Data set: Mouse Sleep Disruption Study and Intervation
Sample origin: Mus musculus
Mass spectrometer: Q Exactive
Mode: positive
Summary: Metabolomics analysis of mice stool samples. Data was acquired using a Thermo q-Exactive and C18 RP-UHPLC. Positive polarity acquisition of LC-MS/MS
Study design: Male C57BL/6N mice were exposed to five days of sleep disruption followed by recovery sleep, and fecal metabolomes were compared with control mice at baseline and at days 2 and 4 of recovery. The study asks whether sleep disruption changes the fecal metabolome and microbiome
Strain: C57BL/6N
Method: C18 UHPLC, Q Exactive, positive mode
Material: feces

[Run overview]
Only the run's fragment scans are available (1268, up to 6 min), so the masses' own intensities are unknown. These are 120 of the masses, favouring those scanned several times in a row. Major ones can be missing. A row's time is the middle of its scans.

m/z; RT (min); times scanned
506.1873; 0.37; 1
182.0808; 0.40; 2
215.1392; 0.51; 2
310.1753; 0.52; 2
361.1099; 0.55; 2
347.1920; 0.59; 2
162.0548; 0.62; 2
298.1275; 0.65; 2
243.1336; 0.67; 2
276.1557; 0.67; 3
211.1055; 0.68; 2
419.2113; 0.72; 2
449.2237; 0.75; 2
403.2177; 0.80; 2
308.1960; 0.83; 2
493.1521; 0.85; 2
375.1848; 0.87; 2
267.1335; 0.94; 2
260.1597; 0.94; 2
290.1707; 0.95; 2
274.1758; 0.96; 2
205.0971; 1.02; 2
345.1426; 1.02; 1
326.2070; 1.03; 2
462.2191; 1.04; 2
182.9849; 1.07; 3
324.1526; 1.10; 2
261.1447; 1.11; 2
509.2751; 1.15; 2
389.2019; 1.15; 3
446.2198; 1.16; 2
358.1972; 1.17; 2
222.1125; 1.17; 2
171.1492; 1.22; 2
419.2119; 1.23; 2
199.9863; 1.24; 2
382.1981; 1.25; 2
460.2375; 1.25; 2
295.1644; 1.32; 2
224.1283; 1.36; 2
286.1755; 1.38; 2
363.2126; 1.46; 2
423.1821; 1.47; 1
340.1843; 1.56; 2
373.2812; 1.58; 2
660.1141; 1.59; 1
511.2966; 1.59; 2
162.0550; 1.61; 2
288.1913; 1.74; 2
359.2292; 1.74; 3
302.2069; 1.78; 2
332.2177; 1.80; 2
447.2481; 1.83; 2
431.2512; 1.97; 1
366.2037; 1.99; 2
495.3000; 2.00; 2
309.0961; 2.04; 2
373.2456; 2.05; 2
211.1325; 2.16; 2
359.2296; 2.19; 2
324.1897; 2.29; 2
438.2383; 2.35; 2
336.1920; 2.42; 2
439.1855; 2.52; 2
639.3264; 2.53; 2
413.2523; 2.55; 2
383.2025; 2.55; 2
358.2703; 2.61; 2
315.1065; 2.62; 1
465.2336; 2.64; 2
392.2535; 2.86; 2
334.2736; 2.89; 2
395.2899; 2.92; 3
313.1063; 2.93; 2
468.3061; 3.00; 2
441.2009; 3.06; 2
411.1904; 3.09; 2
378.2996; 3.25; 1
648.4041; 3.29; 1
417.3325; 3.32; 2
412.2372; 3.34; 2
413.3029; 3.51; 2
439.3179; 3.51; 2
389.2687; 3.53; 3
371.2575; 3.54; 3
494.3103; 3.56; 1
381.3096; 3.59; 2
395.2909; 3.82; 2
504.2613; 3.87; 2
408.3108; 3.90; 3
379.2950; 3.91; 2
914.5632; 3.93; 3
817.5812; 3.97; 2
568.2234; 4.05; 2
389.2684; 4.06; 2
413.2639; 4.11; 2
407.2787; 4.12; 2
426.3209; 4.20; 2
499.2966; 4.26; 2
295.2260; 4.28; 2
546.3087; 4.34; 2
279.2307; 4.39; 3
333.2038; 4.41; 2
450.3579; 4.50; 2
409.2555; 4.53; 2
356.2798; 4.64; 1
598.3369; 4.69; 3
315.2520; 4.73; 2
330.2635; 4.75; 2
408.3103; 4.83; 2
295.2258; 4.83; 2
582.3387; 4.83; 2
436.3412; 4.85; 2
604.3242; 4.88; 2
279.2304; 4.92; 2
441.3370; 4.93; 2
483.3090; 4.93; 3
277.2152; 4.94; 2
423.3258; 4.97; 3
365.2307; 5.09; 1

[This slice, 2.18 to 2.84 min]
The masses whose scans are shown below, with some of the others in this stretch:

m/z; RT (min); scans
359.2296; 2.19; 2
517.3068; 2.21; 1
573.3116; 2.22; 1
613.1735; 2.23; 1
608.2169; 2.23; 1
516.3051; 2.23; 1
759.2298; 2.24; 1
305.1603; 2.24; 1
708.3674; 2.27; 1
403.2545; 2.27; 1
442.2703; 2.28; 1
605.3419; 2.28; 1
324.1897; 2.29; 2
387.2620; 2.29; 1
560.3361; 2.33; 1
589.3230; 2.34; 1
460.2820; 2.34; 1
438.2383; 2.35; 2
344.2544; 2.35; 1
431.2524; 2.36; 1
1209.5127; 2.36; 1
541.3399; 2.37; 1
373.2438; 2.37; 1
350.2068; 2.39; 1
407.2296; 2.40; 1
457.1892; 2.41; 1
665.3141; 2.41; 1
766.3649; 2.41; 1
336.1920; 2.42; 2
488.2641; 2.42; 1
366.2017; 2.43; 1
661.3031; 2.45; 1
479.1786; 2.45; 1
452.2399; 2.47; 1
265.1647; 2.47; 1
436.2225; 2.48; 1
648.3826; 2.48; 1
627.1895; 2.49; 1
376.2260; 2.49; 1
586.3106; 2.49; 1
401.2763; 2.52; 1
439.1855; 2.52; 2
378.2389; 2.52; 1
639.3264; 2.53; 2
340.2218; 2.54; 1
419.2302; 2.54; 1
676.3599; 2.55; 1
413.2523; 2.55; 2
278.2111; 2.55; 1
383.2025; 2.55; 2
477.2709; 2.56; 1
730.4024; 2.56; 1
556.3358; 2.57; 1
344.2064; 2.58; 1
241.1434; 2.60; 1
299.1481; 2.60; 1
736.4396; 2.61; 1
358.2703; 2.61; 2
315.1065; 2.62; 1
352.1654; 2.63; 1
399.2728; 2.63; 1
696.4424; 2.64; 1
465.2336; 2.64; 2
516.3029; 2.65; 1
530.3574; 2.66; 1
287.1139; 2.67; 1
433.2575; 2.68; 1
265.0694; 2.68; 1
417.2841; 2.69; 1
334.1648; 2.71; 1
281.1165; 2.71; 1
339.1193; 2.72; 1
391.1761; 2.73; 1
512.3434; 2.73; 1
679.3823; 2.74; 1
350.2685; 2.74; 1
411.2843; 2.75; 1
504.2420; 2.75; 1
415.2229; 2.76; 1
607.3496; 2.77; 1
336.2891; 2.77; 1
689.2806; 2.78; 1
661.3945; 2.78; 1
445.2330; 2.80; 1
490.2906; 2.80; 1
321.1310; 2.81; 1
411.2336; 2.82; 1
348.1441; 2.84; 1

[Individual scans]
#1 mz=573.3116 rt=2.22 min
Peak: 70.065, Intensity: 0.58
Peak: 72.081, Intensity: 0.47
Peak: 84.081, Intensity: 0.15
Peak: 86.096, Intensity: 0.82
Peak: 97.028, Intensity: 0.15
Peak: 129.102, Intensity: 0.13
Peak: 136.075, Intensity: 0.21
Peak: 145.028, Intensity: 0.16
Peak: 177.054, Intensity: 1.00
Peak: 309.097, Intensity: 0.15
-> Tentative composition C26H45N4O10+. Another ion of the same compound would help confirm this.
Fragment ions:
  m/z 70.065 C4H8N+
  m/z 72.081 C4H10N+
  m/z 84.081 C5H10N+
  m/z 86.096 C5H12N+
  m/z 97.028 C5H5O2+
  m/z 129.102 C6H13N2O+
  m/z 136.075 C8H10NO+
  m/z 145.028 C9H5O2+
  m/z 177.054 C10H9O3+

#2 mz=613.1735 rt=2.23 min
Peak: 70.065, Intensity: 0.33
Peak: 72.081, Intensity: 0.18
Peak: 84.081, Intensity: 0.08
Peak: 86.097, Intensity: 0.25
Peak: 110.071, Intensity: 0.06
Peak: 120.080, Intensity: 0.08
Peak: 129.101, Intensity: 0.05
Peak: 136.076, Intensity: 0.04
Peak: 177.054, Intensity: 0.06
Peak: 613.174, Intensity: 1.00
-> Small ions: 136.076 C8H10NO+, 120.080 C8H10N+, 86.097 C5H12N+, 84.081 C5H10N+, 72.081 C4H10N+, 70.065 C4H8N+. Formula: undetermined. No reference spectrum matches.

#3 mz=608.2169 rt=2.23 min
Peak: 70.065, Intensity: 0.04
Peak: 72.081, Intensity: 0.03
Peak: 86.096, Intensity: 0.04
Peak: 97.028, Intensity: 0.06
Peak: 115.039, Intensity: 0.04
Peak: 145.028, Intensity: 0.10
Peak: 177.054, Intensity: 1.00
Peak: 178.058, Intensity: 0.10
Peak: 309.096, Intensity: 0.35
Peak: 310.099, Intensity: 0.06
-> [M+NH4]+ of C25H34O16; a weak lead is COc1cc(C=CC(=O)OCC2OC(OC3C(O)COC(OC4COC(O)C(O)C4O)C3O)C(O)C2O)ccc1O or something close to it. Class: Cinnamic acids and derivatives.
Fragment ions:
  m/z 97.028 C5H5O2+
  m/z 145.028 C9H5O2+
  m/z 177.054 C10H9O3+
  m/z 309.096 C15H17O7+

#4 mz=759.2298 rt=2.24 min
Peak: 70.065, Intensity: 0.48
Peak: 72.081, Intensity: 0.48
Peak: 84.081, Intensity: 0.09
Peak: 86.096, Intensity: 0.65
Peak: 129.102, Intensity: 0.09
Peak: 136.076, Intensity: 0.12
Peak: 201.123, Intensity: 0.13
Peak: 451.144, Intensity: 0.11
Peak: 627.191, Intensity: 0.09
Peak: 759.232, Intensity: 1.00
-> Mass differences fit C5H8O4 to 627.191. Small ions: 86.096 C5H12N+, 84.081 C5H10N+, 72.081 C4H10N+, 70.065 C4H8N+. Candidate ion formulas, none certain: C28H43N2O22+, score 0.24. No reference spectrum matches.

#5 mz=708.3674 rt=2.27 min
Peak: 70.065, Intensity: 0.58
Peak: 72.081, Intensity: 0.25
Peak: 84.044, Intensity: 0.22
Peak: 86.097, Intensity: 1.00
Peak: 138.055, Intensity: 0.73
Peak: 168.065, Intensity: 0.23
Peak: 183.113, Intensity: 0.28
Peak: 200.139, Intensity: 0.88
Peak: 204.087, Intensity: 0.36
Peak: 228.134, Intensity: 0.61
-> Small ions: 138.055 C7H8NO2+, 86.097 C5H12N+, 84.044 C4H6NO+, 72.081 C4H10N+, 70.065 C4H8N+. Formula: undetermined. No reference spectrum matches.

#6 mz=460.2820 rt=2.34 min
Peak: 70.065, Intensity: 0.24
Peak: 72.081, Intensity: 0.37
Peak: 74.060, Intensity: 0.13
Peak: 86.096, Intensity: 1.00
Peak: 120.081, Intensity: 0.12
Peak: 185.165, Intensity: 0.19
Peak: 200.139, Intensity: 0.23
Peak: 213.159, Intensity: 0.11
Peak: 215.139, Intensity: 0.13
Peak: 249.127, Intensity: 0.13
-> Tentative composition C25H38N3O5+. Another ion of the same compound would help confirm this.
Fragment ions:
  m/z 70.065 C4H8N+
  m/z 72.081 C4H10N+
  m/z 74.060 C3H8NO+
  m/z 86.096 C5H12N+
  m/z 120.081 C8H10N+
  m/z 185.165 C10H21N2O+
  m/z 200.139 C9H18N3O2+
  m/z 213.159 C11H21N2O2+
  m/z 215.139 C10H19N2O3+
  m/z 249.127 C18H17O+

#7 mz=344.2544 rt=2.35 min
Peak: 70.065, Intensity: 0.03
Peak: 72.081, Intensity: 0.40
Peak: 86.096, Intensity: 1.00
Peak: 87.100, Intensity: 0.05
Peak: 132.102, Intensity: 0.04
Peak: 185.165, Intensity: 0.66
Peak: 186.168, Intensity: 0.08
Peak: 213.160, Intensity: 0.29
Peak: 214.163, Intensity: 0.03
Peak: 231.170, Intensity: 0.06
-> Likely formula C17H33N3O4 ([M+H]+, ion C17H34N3O4+). Class: Polypeptides.
Chance of each structure for C17H33N3O4 [M+H]+:
  0.06 Val-Ile-Ile, CCC(C)C(NC(=O)C(NC(=O)C(N)C(C)C)C(C)CC)C(=O)O
  0.04 Val-Ile-Leu, CCC(C)C(NC(=O)C(N)C(C)C)C(=O)NC(CC(C)C)C(=O)O
  0.03 Val-Leu-Ile, CCC(C)C(NC(=O)C(CC(C)C)NC(=O)C(N)C(C)C)C(=O)O
  0.87 something else
Fragment ions:
  m/z 72.081 C4H10N+
  m/z 86.096 C5H12N+
  m/z 185.165 C10H21N2O+ (loss of C7H13NO3)
  m/z 213.160 C11H21N2O2+ (loss of C6H13NO2)
  m/z 231.170 C11H23N2O3+ (loss of C6H11NO)

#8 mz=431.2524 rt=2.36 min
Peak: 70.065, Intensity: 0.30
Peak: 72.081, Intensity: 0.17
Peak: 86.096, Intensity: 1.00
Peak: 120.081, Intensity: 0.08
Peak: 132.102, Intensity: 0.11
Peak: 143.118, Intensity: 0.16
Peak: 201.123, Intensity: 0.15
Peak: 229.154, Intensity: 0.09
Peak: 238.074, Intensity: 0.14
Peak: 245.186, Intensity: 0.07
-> [M+H]+ of C19H34N4O7; a weak lead is CCC(C)C(N)C(=O)NC(C)C(=O)NC(C(=O)NC(CCC(=O)O)C(=O)O)C(C)C or something close to it.
Fragment ions:
  m/z 70.065 C4H8N+
  m/z 72.081 C4H10N+
  m/z 86.096 C5H12N+
  m/z 120.081 C8H10N+
  m/z 132.102 C6H14NO2+
  m/z 143.118 C7H15N2O+
  m/z 201.123 C9H17N2O3+
  m/z 229.154 C11H21N2O3+
  m/z 245.186 C12H25N2O3+ (loss of C7H10N2O4)

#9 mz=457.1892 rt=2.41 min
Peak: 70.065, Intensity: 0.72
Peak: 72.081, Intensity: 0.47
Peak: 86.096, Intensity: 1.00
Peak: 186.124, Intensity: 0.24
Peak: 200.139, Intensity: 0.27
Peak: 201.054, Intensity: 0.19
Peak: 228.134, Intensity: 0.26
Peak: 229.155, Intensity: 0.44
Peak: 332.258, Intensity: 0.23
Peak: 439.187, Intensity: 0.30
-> Small ions: 86.096 C5H12N+, 72.081 C4H10N+, 70.065 C4H8N+. Candidate ion formulas, none certain: C23H29N4O4S+, score 0.09. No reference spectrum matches.

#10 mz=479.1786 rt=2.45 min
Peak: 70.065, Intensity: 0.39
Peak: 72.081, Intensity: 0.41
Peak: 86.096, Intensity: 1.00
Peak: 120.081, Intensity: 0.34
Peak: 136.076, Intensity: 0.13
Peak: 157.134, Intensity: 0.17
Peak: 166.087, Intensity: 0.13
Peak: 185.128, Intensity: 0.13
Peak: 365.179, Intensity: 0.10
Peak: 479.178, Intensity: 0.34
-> Small ions: 157.134 C8H17N2O+, 120.081 C8H10N+, 86.096 C5H12N+, 72.081 C4H10N+, 70.065 C4H8N+. Candidate ion formulas, none certain: C18H31N4O9S+, score 0.10. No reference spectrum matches.

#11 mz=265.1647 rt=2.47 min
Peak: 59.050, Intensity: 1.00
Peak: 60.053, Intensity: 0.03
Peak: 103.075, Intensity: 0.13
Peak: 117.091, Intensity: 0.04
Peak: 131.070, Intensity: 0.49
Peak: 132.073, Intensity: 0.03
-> Likely formula C12H24O6 ([M+H]+, ion C12H25O6+).
Chance of each structure for C12H24O6 [M+H]+:
  0.16 CC(O)COC(C)COC(C)COC(C)C(=O)O (in silico)
  0.11 2-[2-(2-hydroxypropoxy)propoxy]propyl 2-hydroxypropanoate, CC(O)COC(C)COC(C)COC(=O)C(C)O
  0.03 CC(CO)OCC(C)OCC(C)OCC(O)C=O
  0.70 something else
Fragment ions:
  m/z 59.050 C3H7O+
  m/z 103.075 C5H11O2+ (loss of C7H14O4)
  m/z 117.091 C6H13O2+ (loss of C6H12O4)
  m/z 131.070 C6H11O3+ (loss of C6H14O3)

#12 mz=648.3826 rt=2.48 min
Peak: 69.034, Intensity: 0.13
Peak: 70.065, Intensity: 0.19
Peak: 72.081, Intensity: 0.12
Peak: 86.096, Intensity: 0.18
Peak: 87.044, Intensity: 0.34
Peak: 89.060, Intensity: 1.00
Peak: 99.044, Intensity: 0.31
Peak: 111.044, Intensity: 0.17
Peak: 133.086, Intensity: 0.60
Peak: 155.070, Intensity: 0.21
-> Likely formula C28H54O15 ([M+NH4]+, ion C28H58NO15+).
Fragment ions:
  m/z 69.034 C4H5O+
  m/z 87.044 C4H7O2+
  m/z 89.060 C4H9O2+
  m/z 99.044 C5H7O2+
  m/z 111.044 C6H7O2+
  m/z 133.086 C6H13O3+
  m/z 155.070 C8H11O3+

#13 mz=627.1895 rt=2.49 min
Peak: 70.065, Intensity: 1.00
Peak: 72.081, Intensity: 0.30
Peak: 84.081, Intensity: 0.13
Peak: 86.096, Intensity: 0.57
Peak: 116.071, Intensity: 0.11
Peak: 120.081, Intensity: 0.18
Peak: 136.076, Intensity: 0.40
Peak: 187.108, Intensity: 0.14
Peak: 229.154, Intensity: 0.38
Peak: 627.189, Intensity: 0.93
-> Small ions: 120.081 C8H10N+, 116.071 C5H10NO2+, 86.096 C5H12N+, 84.081 C5H10N+, 72.081 C4H10N+, 70.065 C4H8N+. Formula: undetermined. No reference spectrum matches.

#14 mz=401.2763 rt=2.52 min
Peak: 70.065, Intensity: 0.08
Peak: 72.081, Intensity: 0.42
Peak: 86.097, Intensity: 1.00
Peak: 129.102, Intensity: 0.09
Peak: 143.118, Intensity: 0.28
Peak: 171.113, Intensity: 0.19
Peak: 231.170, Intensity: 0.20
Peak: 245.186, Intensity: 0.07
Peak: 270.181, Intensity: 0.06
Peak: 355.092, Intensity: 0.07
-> Likely formula C19H36N4O5 ([M+H]+, ion C19H37N4O5+). Class: Polypeptides.
Fragment ions:
  m/z 70.065 C4H8N+
  m/z 72.081 C4H10N+
  m/z 86.097 C5H12N+
  m/z 129.102 C6H13N2O+
  m/z 143.118 C7H15N2O+
  m/z 171.113 C8H15N2O2+
  m/z 231.170 C11H23N2O3+ (loss of C8H14N2O2)
  m/z 245.186 C12H25N2O3+ (loss of C7H12N2O2)
  m/z 270.181 C13H24N3O3+ (loss of C6H13NO2)

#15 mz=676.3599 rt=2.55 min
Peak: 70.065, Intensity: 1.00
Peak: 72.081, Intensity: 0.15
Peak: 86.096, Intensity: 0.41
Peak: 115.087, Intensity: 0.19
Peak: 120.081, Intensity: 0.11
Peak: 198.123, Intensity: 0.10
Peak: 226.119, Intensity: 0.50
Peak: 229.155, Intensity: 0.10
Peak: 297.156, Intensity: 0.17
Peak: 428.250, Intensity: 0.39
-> Small ions: 120.081 C8H10N+, 115.087 C5H11N2O+, 86.096 C5H12N+, 72.081 C4H10N+, 70.065 C4H8N+. Formula: undetermined. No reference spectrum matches.

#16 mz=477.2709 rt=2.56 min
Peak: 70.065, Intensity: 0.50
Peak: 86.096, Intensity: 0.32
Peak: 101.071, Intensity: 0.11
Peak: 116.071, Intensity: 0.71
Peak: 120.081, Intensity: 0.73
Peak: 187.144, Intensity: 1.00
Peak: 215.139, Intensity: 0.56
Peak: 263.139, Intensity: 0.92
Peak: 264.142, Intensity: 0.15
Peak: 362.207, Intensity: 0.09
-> Likely formula C24H36N4O6 ([M+H]+, ion C24H37N4O6+).
Chance of each structure for C24H36N4O6 [M+H]+:
  0.19 CCC(C)C(NC(=O)C(N)C(C)O)C(=O)NC(Cc1ccccc1)C(=O)N1CCCC1C(=O)O (in silico)
  0.03 CC(C)CC(NC(=O)C(N)C(C)O)C(=O)NC(Cc1ccccc1)C(=O)N1CCCC1C(=O)O (in silico)
  0.78 something else
Fragment ions:
  m/z 70.065 C4H8N+
  m/z 86.096 C5H12N+
  m/z 101.071 C4H9N2O+
  m/z 116.071 C5H10NO2+
  m/z 120.081 C8H10N+
  m/z 187.144 C9H19N2O2+
  m/z 215.139 C10H19N2O3+
  m/z 263.139 C14H19N2O3+
  m/z 362.207 C19H28N3O4+ (loss of C5H9NO2)

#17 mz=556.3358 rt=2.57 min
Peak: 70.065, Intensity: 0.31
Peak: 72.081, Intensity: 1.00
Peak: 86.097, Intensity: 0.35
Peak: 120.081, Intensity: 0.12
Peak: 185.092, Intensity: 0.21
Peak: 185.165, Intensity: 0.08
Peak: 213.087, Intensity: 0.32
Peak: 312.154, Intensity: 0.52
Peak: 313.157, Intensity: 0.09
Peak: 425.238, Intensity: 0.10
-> Likely formula C26H45N5O8 ([M+H]+, ion C26H46N5O8+).
Fragment ions:
  m/z 70.065 C4H8N+
  m/z 72.081 C4H10N+
  m/z 86.097 C5H12N+
  m/z 120.081 C8H10N+
  m/z 185.092 C8H13N2O3+
  m/z 185.165 C10H21N2O+
  m/z 213.087 C9H13N2O4+
  m/z 312.154 C14H22N3O5+
  m/z 425.238 C20H33N4O6+ (loss of C6H13NO2)

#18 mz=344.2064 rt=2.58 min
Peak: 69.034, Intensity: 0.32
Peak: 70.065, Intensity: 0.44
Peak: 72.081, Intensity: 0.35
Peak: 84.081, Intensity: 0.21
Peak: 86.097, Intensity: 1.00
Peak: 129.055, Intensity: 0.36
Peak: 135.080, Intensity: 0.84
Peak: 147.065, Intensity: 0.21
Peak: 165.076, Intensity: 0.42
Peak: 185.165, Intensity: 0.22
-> Tentative composition C17H30NO6+. The call may need more than this one scan.
Fragment ions:
  m/z 69.034 C4H5O+
  m/z 70.065 C4H8N+
  m/z 72.081 C4H10N+
  m/z 84.081 C5H10N+
  m/z 86.097 C5H12N+
  m/z 129.055 C6H9O3+
  m/z 135.080 C9H11O+
  m/z 147.065 C6H11O4+ (loss of C11H19NO2)
  m/z 165.076 C6H13O5+ (loss of C11H17NO)

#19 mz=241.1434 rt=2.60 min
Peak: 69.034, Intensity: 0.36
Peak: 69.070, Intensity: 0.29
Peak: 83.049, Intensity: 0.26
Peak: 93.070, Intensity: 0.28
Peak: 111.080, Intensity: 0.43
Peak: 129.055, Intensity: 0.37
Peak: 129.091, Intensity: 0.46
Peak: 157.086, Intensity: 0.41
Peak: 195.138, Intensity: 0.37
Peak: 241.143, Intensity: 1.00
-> Likely formula C13H20O4 ([M+H]+, ion C13H21O4+).
Fragment ions:
  m/z 69.034 C4H5O+ (loss of C9H16O3)
  m/z 69.070 C5H9+ (loss of C8H12O4)
  m/z 83.049 C5H7O+ (loss of C8H14O3)
  m/z 93.070 C7H9+ (loss of C6H12O4)
  m/z 111.080 C7H11O+ (loss of C6H10O3)
  m/z 129.055 C6H9O3+ (loss of C7H12O)
  m/z 129.091 C7H13O2+ (loss of C6H8O2)
  m/z 157.086 C8H13O3+ (loss of C5H8O)
  m/z 195.138 C12H19O2+ (loss of CH2O2)
  m/z 241.143 C13H21O4+ precursor

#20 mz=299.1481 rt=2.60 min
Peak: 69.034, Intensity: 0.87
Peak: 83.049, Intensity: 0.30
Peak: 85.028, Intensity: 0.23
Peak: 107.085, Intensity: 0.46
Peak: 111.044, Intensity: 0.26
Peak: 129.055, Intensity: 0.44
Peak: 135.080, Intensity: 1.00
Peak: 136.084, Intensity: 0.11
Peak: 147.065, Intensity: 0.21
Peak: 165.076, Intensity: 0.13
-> Likely formula C15H22O6 ([M+H]+, ion C15H23O6+).
Chance of each structure for C15H22O6 [M+H]+:
  0.14 Cc1ccc(C2OCC(O)C(C(O)C(O)CO)O2)cc1C
  0.11 Cc1ccc(C2OC(CO)C(O)C(C(O)CO)O2)cc1C
  0.05 Cc1ccc(C2OCC(O)C(C(O)C(O)CO)O2)c(C)c1
  0.70 something else
Fragment ions:
  m/z 69.034 C4H5O+
  m/z 83.049 C5H7O+
  m/z 85.028 C4H5O2+
  m/z 107.085 C8H11+ (loss of C7H12O6)
  m/z 111.044 C6H7O2+ (loss of C9H16O4)
  m/z 129.055 C6H9O3+ (loss of C9H14O3)
  m/z 135.080 C9H11O+ (loss of C6H12O5)
  m/z 147.065 C6H11O4+ (loss of C9H12O2)
  m/z 165.076 C6H13O5+ (loss of C9H10O)

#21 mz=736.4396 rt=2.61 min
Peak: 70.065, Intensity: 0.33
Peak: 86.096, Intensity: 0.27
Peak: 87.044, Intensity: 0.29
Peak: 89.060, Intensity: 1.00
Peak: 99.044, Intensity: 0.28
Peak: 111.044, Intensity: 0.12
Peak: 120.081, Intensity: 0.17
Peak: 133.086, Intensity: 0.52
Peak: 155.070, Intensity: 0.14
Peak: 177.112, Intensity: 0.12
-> Small ions: 133.086 C6H13O3+, 120.081 C8H10N+, 111.044 C6H7O2+, 89.060 C4H9O2+, 87.044 C4H7O2+, 86.096 C5H12N+, 70.065 C4H8N+. Formula: undetermined. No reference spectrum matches.

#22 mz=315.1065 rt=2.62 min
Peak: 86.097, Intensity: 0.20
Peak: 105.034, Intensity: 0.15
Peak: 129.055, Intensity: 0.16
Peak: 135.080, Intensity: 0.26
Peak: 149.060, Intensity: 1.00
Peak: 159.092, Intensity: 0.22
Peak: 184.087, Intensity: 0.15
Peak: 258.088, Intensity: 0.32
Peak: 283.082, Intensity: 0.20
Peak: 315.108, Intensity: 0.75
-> Small ions: 159.092 C10H11N2+, 135.080 C9H11O+, 129.055 C6H9O3+, 86.097 C5H12N+. Formula: undetermined. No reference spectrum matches.

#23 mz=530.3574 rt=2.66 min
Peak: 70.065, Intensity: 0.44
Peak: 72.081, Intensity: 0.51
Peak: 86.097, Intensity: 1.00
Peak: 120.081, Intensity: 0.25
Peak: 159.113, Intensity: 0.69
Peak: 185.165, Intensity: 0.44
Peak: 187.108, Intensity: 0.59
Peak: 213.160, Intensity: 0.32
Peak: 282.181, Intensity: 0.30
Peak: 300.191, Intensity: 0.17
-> Likely formula C25H47N5O7 ([M+H]+, ion C25H48N5O7+). Class: Carboxylic acids and derivatives.
Fragment ions:
  m/z 70.065 C4H8N+
  m/z 72.081 C4H10N+
  m/z 86.097 C5H12N+
  m/z 120.081 C8H10N+
  m/z 159.113 C7H15N2O2+
  m/z 185.165 C10H21N2O+
  m/z 187.108 C8H15N2O3+
  m/z 213.160 C11H21N2O2+
  m/z 282.181 C14H24N3O3+
  m/z 300.191 C14H26N3O4+

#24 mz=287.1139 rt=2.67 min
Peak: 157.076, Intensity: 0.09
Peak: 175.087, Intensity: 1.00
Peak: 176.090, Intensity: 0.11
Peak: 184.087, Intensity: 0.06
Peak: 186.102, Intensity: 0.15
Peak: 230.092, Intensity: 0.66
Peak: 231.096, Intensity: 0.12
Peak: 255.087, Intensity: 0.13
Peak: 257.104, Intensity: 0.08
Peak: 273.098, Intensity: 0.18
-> Likely formula C14H14N4O3 ([M+H]+, ion C14H15N4O3+). Class: Pteridines and derivatives.
Chance of each structure for C14H14N4O3 [M+H]+:
  0.32 10-(methoxymethyl)-7,8-dimethylbenzo[g]pteridine-2,4-dione, COCn1c2nc(=O)[nH]c(=O)c-2nc2cc(C)c(C)cc21
  0.08 10-(2-hydroxyethyl)-7,8-dimethylbenzo[g]pteridine-2,4-dione, Cc1cc2nc3c(=O)[nH]c(=O)nc-3n(CCO)c2cc1C
  0.04 COCn1c(=O)nc(O)c2nc3cc(C)c(C)cc3nc21 (in silico)
  0.03 Cc1cc2c(cc1C)[n+]([O-])c1c(=O)n(C)c(=O)nc-1n2C
  0.53 something else
Fragment ions:
  m/z 157.076 C10H9N2+ (loss of C4H6N2O3)
  m/z 175.087 C10H11N2O+ (loss of C4H4N2O2)
  m/z 184.087 C11H10N3+ (loss of C3H5NO3)
  m/z 186.102 C11H12N3+ (loss of C3H3NO3)
  m/z 230.092 C12H12N3O2+ (loss of C2H3NO)
  m/z 255.087 C13H11N4O2+ (loss of CH4O)
  m/z 257.104 C13H13N4O2+ (loss of CH2O)
  m/z 273.098 C13H13N4O3+ (loss of CH2)

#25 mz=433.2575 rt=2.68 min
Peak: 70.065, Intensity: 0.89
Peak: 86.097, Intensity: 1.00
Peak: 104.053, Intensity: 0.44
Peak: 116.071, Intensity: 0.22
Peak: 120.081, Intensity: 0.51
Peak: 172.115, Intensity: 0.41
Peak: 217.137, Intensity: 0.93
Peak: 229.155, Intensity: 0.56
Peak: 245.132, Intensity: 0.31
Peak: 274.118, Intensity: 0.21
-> Small ions: 120.081 C8H10N+, 116.071 C5H10NO2+, 86.097 C5H12N+, 70.065 C4H8N+. Formula: undetermined. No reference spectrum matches.

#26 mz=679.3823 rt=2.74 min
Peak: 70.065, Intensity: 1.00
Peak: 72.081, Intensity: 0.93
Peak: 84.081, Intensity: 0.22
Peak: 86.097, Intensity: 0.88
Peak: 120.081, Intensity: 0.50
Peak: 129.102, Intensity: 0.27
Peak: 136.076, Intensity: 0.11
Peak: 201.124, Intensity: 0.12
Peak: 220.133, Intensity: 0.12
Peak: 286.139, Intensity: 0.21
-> Small ions: 136.076 C8H10NO+, 120.081 C8H10N+, 86.097 C5H12N+, 84.081 C5H10N+, 72.081 C4H10N+, 70.065 C4H8N+. Formula: undetermined. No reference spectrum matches.

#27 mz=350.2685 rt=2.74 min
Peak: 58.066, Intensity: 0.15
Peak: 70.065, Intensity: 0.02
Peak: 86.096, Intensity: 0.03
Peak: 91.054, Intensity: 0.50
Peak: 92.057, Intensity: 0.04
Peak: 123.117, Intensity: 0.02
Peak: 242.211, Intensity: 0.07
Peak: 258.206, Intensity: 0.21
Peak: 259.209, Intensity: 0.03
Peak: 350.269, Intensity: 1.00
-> Composition C21H36NO3+; not identified further.
Fragment ions:
  m/z 58.066 C3H8N+
  m/z 70.065 C4H8N+
  m/z 86.096 C5H12N+
  m/z 91.054 C7H7+
  m/z 123.117 C9H15+
  m/z 242.211 C14H28NO2+ (loss of C7H8O)
  m/z 258.206 C14H28NO3+ (loss of C7H8)
  m/z 350.269 C21H36NO3+ precursor

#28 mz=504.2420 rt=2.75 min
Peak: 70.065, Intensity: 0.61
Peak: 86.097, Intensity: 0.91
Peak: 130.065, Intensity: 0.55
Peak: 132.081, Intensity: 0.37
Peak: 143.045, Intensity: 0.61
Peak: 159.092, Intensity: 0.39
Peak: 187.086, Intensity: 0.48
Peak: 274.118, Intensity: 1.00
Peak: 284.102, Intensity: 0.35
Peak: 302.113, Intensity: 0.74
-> Small ions: 159.092 C10H11N2+, 143.045 C5H7N2O3+, 132.081 C9H10N+, 130.065 C9H8N+, 86.097 C5H12N+, 70.065 C4H8N+. Formula: undetermined. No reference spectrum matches.

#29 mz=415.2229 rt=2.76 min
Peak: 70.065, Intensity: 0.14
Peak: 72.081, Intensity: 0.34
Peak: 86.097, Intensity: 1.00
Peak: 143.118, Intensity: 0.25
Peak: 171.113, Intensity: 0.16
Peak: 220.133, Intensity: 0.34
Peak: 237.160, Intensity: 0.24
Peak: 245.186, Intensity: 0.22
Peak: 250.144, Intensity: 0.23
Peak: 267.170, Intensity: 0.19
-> Likely formula C23H30N2O5 ([M+H]+, ion C23H31N2O5+). Class: Phenols.
Chance of each structure for C23H30N2O5 [M+H]+:
  0.21 COc1cc(CCC(=O)NCCCCNC(=O)CCc2ccc(O)cc2)ccc1O (in silico)
  0.79 something else
Fragment ions:
  m/z 70.065 C4H8N+
  m/z 72.081 C4H10N+
  m/z 86.097 C5H12N+
  m/z 143.118 C7H15N2O+
  m/z 171.113 C8H15N2O2+
  m/z 220.133 C13H18NO2+ (loss of C10H13NO3)
  m/z 237.160 C13H21N2O2+ (loss of C10H10O3)
  m/z 245.186 C12H25N2O3+ (loss of C11H6O2)
  m/z 250.144 C14H20NO3+ (loss of C9H11NO2)
  m/z 267.170 C14H23N2O3+ (loss of C9H8O2)

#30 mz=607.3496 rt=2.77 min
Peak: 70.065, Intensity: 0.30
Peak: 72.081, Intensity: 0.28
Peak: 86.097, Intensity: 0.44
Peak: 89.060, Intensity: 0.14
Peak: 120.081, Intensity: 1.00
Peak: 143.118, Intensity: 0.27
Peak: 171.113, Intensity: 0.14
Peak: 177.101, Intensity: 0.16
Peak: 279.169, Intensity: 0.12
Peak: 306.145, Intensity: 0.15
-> Small ions: 120.081 C8H10N+, 89.060 C4H9O2+, 86.097 C5H12N+, 72.081 C4H10N+, 70.065 C4H8N+. Formula: undetermined. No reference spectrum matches.

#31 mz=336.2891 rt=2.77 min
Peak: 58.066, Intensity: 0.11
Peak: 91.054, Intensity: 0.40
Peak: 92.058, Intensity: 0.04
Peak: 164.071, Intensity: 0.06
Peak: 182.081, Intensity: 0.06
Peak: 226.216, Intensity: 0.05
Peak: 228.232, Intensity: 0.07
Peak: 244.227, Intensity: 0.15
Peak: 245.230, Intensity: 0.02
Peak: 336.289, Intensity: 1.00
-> Likely formula C21H38NO2 ([M]+, ion C21H38NO2+). Class: Benzene and substituted derivatives.
Chance of each structure for C21H38NO2 [M]+:
  0.18 C[N+](C)(CCCCCCCCCCC(O)CO)Cc1ccccc1 (in silico)
  0.82 something else
Fragment ions:
  m/z 58.066 C3H8N+
  m/z 91.054 C7H7+
  m/z 226.216 C14H28NO+ (loss of C7H10O)
  m/z 228.232 C14H30NO+ (loss of C7H8O)
  m/z 244.227 C14H30NO2+ (loss of C7H8)
  m/z 336.289 C21H38NO2+ precursor

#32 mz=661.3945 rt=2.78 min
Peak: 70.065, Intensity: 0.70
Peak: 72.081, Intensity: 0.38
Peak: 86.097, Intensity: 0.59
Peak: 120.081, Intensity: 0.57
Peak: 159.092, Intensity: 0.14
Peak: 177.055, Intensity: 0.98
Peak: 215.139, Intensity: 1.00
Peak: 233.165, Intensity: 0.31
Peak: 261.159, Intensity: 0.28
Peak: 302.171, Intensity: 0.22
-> Likely formula C33H52N6O8 ([M+H]+, ion C33H53N6O8+). Class: Polypeptides.
Chance of each structure for C33H52N6O8 [M+H]+:
  0.14 CC(C)CC(NC(=O)C(N)Cc1ccccc1)C(=O)NC(C(=O)NC(CO)C(=O)N1CCCC1C(=O)NC(C(=O)O)C(C)C)C(C)C (in silico)
  0.86 something else
Fragment ions:
  m/z 70.065 C4H8N+
  m/z 72.081 C4H10N+
  m/z 86.097 C5H12N+
  m/z 120.081 C8H10N+
  m/z 159.092 C10H11N2+
  m/z 177.055 C10H9O3+
  m/z 215.139 C10H19N2O3+
  m/z 233.165 C14H21N2O+
  m/z 261.159 C15H21N2O2+
  m/z 302.171 C13H24N3O5+

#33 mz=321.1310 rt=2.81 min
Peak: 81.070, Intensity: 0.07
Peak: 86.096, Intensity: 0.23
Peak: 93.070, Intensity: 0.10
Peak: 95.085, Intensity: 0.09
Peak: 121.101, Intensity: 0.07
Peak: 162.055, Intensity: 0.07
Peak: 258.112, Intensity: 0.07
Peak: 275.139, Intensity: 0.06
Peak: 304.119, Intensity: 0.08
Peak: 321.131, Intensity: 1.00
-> Small ions: 121.101 C9H13+, 95.085 C7H11+, 93.070 C7H9+, 86.096 C5H12N+, 81.070 C6H9+. Formula: undetermined. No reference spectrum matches.

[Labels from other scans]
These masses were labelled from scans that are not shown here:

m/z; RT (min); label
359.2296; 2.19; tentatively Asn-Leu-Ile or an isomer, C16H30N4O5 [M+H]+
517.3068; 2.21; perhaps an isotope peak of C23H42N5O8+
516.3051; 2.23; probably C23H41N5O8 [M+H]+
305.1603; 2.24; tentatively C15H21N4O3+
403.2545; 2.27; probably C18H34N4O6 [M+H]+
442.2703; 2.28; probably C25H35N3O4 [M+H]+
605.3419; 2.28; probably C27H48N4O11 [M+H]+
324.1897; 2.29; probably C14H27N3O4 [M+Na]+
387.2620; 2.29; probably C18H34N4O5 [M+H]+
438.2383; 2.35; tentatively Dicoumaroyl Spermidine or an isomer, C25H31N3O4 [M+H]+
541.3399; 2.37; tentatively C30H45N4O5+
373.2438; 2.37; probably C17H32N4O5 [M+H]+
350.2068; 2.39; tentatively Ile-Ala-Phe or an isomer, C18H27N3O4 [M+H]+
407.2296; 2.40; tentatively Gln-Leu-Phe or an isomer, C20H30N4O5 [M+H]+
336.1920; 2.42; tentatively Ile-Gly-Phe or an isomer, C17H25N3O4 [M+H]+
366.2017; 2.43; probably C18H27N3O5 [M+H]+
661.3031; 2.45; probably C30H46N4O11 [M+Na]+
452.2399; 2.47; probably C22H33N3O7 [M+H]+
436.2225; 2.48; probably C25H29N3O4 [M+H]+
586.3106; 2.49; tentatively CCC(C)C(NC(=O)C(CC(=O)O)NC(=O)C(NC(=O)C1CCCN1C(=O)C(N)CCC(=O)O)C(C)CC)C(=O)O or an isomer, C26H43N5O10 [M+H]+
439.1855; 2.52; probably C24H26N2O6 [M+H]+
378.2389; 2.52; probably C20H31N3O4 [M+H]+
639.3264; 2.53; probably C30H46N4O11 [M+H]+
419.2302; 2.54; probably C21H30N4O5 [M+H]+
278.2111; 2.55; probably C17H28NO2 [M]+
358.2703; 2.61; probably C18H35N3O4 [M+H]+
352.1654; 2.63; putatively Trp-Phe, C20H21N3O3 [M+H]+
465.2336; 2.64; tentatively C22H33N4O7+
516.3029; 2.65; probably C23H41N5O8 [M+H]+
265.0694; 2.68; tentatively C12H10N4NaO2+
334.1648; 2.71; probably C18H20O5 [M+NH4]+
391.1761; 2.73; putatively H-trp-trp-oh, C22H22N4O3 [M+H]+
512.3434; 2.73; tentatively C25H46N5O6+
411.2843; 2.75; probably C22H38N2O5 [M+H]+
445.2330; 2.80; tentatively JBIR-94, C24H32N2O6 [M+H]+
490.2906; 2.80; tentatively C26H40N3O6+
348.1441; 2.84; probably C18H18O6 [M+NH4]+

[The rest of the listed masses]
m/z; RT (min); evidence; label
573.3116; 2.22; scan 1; tentatively C26H45N4O10+
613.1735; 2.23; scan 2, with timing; probably [M+Na]+ of the molecule that gives 608.2169 (C25H34O16)
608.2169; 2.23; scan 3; tentatively COc1cc(C=CC(=O)OCC2OC(OC3C(O)COC(OC4COC(O)C(O)C4O)C3O)C(O)C2O)ccc1O or an isomer, C25H34O16 [M+NH4]+
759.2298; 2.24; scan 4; no label
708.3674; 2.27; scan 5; no label
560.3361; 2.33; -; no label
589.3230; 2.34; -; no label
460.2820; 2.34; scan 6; tentatively C25H38N3O5+
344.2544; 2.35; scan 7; probably C17H33N3O4 [M+H]+
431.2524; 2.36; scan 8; tentatively CCC(C)C(N)C(=O)NC(C)C(=O)NC(C(=O)NC(CCC(=O)O)C(=O)O)C(C)C or an isomer, C19H34N4O7 [M+H]+
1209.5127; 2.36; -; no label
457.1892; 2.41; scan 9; no label
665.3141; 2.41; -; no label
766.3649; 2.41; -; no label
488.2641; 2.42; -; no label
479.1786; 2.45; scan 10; no label
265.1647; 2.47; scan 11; probably C12H24O6 [M+H]+
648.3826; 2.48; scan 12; probably C28H54O15 [M+NH4]+
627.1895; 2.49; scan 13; no label
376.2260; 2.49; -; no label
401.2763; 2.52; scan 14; probably C19H36N4O5 [M+H]+
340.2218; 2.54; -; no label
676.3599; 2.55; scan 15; no label
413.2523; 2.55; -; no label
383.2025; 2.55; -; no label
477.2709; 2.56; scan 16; probably C24H36N4O6 [M+H]+
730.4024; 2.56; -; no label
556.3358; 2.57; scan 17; probably C26H45N5O8 [M+H]+
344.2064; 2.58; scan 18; tentatively C17H30NO6+
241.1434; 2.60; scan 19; probably C13H20O4 [M+H]+
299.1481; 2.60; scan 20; probably C15H22O6 [M+H]+
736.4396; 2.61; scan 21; no label
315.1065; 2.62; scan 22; no label
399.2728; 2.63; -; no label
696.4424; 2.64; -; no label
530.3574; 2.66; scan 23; probably C25H47N5O7 [M+H]+
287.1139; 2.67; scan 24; probably C14H14N4O3 [M+H]+
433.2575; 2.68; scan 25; no label
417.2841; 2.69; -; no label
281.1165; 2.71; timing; probably [M+H-2H2O]+ of the molecule that gives 334.1648 (C18H20O5)
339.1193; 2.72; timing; probably [M+Na]+ of the molecule that gives 334.1648 (C18H20O5)
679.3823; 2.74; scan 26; no label
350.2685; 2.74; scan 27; C21H36NO3+
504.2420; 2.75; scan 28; no label
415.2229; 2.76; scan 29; probably C23H30N2O5 [M+H]+
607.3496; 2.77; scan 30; no label
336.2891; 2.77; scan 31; probably C21H38NO2 [M]+
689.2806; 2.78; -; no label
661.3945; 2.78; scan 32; probably C33H52N6O8 [M+H]+
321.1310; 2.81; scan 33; no label
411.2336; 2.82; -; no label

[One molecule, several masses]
- At 2.23 min, 2 masses probably come from one molecule, tentatively COc1cc(C=CC(=O)OCC2OC(OC3C(O)COC(OC4COC(O)C(O)C4O)C3O)C(O)C2O)ccc1O or an isomer (C25H34O16): 608.2169 [M+NH4]+ and 613.1735 [M+Na]+.
- At 2.71 min, 3 masses probably come from one molecule, C18H20O5: 334.1648 [M+NH4]+, 339.1193 [M+Na]+ and 281.1165 [M+H-2H2O]+.